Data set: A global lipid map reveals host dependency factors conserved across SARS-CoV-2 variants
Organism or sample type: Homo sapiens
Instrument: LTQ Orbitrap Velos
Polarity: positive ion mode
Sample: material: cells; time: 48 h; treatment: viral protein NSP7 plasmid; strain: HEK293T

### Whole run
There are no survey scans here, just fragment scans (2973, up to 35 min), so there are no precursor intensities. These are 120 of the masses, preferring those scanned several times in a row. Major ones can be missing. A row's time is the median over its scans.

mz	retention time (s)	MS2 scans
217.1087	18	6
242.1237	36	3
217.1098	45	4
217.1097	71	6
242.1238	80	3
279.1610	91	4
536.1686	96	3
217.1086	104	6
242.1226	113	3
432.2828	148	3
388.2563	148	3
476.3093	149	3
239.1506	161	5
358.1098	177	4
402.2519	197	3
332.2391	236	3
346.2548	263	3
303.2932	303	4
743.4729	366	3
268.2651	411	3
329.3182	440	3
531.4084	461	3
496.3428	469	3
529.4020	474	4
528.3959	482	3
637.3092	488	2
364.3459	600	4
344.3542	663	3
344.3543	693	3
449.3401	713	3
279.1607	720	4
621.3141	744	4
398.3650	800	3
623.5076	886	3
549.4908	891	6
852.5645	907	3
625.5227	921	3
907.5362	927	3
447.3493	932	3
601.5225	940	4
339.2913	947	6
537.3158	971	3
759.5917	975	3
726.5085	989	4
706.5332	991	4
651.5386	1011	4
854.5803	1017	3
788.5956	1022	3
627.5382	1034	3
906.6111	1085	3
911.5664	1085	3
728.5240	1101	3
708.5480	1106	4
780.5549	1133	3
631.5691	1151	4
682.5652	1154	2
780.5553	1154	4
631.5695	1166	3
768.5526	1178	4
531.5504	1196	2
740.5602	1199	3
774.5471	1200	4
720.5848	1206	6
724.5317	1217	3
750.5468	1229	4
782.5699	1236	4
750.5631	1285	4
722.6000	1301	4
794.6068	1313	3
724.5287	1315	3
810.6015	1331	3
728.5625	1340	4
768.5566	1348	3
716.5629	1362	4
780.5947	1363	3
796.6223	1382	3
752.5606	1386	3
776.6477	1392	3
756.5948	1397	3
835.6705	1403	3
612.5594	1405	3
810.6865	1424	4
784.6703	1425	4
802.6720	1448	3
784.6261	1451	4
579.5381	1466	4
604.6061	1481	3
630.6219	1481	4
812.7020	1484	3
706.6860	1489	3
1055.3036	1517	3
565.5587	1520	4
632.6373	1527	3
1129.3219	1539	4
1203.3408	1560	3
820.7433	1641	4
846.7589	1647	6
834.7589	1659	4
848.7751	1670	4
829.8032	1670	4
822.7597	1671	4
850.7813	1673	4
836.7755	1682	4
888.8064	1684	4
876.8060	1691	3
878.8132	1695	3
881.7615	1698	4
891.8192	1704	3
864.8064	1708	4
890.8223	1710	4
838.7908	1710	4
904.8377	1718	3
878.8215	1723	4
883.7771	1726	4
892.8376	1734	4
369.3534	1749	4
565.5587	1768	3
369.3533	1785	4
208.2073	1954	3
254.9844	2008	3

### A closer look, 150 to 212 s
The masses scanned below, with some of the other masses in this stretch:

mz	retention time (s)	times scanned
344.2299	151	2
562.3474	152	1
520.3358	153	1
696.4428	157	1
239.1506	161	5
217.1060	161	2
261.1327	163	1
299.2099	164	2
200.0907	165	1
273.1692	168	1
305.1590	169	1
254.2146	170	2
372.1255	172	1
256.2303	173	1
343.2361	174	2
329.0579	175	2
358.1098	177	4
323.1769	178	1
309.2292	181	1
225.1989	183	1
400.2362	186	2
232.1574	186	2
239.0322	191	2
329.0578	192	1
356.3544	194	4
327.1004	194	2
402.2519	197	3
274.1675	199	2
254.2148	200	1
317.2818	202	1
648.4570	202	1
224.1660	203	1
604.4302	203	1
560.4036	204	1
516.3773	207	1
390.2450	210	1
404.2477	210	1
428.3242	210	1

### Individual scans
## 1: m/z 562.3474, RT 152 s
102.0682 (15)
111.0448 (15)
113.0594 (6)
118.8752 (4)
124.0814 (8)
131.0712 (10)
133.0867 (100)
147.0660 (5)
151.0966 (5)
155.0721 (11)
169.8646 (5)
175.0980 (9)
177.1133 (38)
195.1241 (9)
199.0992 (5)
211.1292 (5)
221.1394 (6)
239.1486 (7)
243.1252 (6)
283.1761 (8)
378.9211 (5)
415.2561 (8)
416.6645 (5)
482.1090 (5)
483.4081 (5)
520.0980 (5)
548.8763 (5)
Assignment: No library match. Formula: undetermined. Small ions: 133.0867 C6H13O3+, 131.0712 C6H11O3+, 111.0448 C6H7O2+.

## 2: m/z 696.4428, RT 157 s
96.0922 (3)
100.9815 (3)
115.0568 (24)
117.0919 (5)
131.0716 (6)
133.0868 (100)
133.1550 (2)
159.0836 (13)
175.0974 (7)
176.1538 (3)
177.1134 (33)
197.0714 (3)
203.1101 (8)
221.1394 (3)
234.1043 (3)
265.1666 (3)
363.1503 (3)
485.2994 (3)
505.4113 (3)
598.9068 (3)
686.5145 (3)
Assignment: [M+NH4]+ of C30H62O16; best candidate, uncertain: HO-PEG15-OH, OCCOCCOCCOCCOCCOCCOCCOCCOCCOCCOCCOCCOCCOCCOCCO. Estimated probability 0.58. Class: Organooxygen compounds.
Ranked candidates for C30H62O16 [M+NH4]+:
- HO-PEG15-OH, OCCOCCOCCOCCOCCOCCOCCOCCOCCOCCOCCOCCOCCOCCOCCO: 0.58
- not listed: 0.42
Peak formulas, by exact mass:
- 177.1134 = C8H17O4+
- 175.0974 = C8H15O4+
- 133.0868 = C6H13O3+
- 131.0716 = C6H11O3+
- 117.0919 = C6H13O2+

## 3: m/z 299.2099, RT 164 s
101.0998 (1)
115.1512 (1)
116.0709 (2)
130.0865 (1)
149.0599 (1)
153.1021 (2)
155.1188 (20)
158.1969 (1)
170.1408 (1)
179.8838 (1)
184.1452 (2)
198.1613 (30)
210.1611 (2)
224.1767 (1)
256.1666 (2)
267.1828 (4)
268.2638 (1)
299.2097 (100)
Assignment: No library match. Ranked ion formulas (unconfirmed): C14H27N4O3+ 0.18. Neutral losses: CH4O to 267.1828. Small ions: 155.1188 C8H15N2O+, 116.0709 C5H10NO2+.

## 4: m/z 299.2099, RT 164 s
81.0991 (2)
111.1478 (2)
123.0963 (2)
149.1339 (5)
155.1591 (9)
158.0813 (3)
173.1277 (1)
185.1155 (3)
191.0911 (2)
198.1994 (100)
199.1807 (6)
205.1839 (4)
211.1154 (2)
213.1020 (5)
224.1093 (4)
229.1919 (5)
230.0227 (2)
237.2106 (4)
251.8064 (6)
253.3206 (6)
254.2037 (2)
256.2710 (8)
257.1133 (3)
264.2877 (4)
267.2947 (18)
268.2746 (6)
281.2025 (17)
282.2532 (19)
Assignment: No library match. Ranked ion formulas (unconfirmed): C14H27N4O3+ 0.14.

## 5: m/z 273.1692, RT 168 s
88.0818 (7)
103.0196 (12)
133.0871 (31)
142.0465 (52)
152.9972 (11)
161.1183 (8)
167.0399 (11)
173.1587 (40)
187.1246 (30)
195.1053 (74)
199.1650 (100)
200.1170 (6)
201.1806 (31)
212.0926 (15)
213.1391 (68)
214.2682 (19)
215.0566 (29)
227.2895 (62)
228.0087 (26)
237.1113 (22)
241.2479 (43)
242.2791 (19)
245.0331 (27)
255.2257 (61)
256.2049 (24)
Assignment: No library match. Formula: undetermined. Small ions: 161.1183 C8H17O3+, 133.0871 C6H13O3+.

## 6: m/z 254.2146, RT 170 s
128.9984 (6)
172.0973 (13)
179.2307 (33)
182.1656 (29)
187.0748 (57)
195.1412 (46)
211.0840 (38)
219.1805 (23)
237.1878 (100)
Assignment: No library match. Formula: undetermined. Neutral losses: NH3 to 237.1878, C3H9N to 195.1412.

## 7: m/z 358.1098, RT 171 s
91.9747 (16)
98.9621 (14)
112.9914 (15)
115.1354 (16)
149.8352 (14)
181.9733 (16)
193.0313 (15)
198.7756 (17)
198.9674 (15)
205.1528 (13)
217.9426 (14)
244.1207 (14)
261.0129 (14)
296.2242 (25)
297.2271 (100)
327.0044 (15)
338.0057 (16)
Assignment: Tentative composition C16H22Cl2N3O2+. A better scan would help confirm this.

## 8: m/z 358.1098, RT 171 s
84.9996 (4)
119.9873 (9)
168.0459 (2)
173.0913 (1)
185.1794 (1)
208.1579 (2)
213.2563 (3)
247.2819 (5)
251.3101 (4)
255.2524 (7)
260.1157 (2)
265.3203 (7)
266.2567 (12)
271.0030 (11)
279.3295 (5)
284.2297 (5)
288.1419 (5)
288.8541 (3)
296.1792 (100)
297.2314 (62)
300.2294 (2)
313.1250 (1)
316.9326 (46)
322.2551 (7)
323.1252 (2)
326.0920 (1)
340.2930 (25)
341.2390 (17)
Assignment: Tentative composition C16H22Cl2N3O2+. A better scan would help confirm this. Much of the strong signal is not assigned to this ion.

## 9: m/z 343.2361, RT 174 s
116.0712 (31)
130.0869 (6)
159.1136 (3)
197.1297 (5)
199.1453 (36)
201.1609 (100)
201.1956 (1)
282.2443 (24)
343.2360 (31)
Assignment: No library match. Ranked ion formulas (unconfirmed): C16H31N4O4+ 0.65. The first would be C16H30N4O4 as [M+H]+. Under C16H31N4O4+: fragments: 201.1609 C10H21N2O2+, 199.1453 C10H19N2O2+, 197.1297 C10H17N2O2+, 130.0869 C6H12NO2+, 116.0712 C5H10NO2+.

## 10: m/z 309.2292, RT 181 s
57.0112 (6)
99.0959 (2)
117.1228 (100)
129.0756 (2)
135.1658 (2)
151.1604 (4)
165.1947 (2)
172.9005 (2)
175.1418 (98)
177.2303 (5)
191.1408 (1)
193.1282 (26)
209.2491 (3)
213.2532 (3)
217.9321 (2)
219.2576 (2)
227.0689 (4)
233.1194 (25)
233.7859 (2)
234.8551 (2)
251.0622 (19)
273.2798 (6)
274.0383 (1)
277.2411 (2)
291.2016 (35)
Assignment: Tentative composition C15H33O6+. A better scan would help confirm this. Much of the strong signal is not assigned to this ion.

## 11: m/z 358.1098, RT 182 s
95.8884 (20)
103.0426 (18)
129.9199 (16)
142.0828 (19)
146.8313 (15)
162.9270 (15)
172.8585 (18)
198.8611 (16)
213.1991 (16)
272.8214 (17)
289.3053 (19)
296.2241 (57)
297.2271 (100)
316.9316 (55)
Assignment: Tentative composition C16H22Cl2N3O2+.

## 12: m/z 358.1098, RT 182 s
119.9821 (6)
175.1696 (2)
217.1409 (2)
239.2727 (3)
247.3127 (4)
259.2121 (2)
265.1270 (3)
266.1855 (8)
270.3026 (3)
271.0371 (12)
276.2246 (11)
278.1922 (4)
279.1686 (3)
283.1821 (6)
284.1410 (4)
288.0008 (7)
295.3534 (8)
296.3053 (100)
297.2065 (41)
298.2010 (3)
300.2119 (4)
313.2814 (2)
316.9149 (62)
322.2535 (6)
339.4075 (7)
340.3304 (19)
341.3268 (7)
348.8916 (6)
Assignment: Tentative composition C16H22Cl2N3O2+. A better scan would help confirm this. Much of the strong signal is not assigned to this ion.

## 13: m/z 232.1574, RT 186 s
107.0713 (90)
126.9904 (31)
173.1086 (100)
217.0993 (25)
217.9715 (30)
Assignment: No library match. Formula: undetermined. Small ions: 173.1086 C11H13N2+.

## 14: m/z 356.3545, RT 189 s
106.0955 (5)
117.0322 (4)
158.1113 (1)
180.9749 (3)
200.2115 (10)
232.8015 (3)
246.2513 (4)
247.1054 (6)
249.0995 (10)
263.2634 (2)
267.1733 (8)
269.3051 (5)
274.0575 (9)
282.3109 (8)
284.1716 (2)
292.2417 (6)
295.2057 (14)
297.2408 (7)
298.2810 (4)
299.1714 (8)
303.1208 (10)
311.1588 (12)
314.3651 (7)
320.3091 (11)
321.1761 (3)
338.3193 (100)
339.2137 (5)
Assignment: The ion is C22H46NO2+. Estimated probability 0.95.

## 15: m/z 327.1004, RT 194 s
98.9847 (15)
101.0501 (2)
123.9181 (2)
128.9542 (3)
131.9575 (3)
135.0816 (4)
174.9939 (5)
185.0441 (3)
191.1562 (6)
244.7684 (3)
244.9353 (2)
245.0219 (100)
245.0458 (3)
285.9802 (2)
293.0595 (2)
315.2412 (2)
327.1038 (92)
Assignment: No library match. Ranked ion formulas (unconfirmed): C15H20O6P+ 0.19.

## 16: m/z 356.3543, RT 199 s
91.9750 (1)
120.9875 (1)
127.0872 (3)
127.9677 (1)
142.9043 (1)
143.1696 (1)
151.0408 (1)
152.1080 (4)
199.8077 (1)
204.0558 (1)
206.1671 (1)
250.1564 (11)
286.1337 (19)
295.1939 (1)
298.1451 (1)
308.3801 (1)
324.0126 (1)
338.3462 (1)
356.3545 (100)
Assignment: Tentative composition C22H46NO2+. A better scan would help confirm this.

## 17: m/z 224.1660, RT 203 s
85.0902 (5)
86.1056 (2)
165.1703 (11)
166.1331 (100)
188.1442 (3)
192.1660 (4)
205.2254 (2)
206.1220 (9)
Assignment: Tentative composition C13H22NO2+. Much of the strong signal is not assigned to this ion.

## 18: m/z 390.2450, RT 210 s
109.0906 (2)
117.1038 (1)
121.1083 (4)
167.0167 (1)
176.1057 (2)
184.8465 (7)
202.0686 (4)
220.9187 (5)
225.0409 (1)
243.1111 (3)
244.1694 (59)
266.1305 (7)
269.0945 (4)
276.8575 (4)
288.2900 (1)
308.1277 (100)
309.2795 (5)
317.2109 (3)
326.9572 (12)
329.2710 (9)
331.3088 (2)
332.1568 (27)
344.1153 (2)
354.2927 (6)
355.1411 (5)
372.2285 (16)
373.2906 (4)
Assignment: The ion is C26H32NO2+. A better scan would help confirm this. Much of the strong signal is not assigned to this ion.

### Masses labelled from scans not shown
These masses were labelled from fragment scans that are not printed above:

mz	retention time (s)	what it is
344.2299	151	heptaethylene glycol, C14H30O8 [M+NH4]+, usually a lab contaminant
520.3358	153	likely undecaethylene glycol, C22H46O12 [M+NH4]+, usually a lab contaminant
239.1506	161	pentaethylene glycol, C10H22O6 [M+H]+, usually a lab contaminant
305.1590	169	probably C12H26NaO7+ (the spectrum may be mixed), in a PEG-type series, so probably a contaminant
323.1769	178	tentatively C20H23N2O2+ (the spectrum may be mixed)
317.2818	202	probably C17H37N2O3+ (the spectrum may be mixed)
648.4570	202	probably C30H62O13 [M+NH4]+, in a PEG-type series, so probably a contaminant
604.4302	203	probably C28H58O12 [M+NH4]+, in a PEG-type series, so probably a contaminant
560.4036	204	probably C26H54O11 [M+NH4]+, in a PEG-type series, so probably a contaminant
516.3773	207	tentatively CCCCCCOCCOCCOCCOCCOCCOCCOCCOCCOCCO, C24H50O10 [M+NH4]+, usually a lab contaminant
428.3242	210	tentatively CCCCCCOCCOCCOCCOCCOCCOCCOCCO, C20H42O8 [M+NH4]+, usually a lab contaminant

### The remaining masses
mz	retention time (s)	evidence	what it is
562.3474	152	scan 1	not assigned
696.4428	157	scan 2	tentatively HO-PEG15-OH, C30H62O16 [M+NH4]+, usually a lab contaminant
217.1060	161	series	likely a PEG-type polymer or detergent, in a series with steps of C2H4O
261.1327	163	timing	probably [M+Na]+ of the molecule that gives 239.1506 (pentaethylene glycol), usually a lab contaminant
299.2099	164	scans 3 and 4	not assigned
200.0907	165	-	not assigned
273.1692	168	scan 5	not assigned
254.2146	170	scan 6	not assigned
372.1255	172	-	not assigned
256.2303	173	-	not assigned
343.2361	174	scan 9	not assigned
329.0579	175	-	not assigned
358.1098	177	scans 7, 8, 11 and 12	tentatively C16H22Cl2N3O2+
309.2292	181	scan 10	tentatively C15H33O6+ (the spectrum may be mixed)
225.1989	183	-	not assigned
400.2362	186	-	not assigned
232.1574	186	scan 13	not assigned
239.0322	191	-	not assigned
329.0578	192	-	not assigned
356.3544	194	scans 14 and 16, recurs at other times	C22H46NO2+ (perhaps background, or a peak's tail)
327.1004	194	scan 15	not assigned
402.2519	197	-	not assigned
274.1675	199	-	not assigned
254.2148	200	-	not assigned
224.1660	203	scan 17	tentatively C13H22NO2+ (the spectrum may be mixed)
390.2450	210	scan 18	probably C26H32NO2+ (the spectrum may be mixed)
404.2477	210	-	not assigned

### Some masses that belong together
- At 161 s, 2 masses probably come from one molecule, pentaethylene glycol (C10H22O6), usually a lab contaminant: 239.1506 [M+H]+ and 261.1327 [M+Na]+.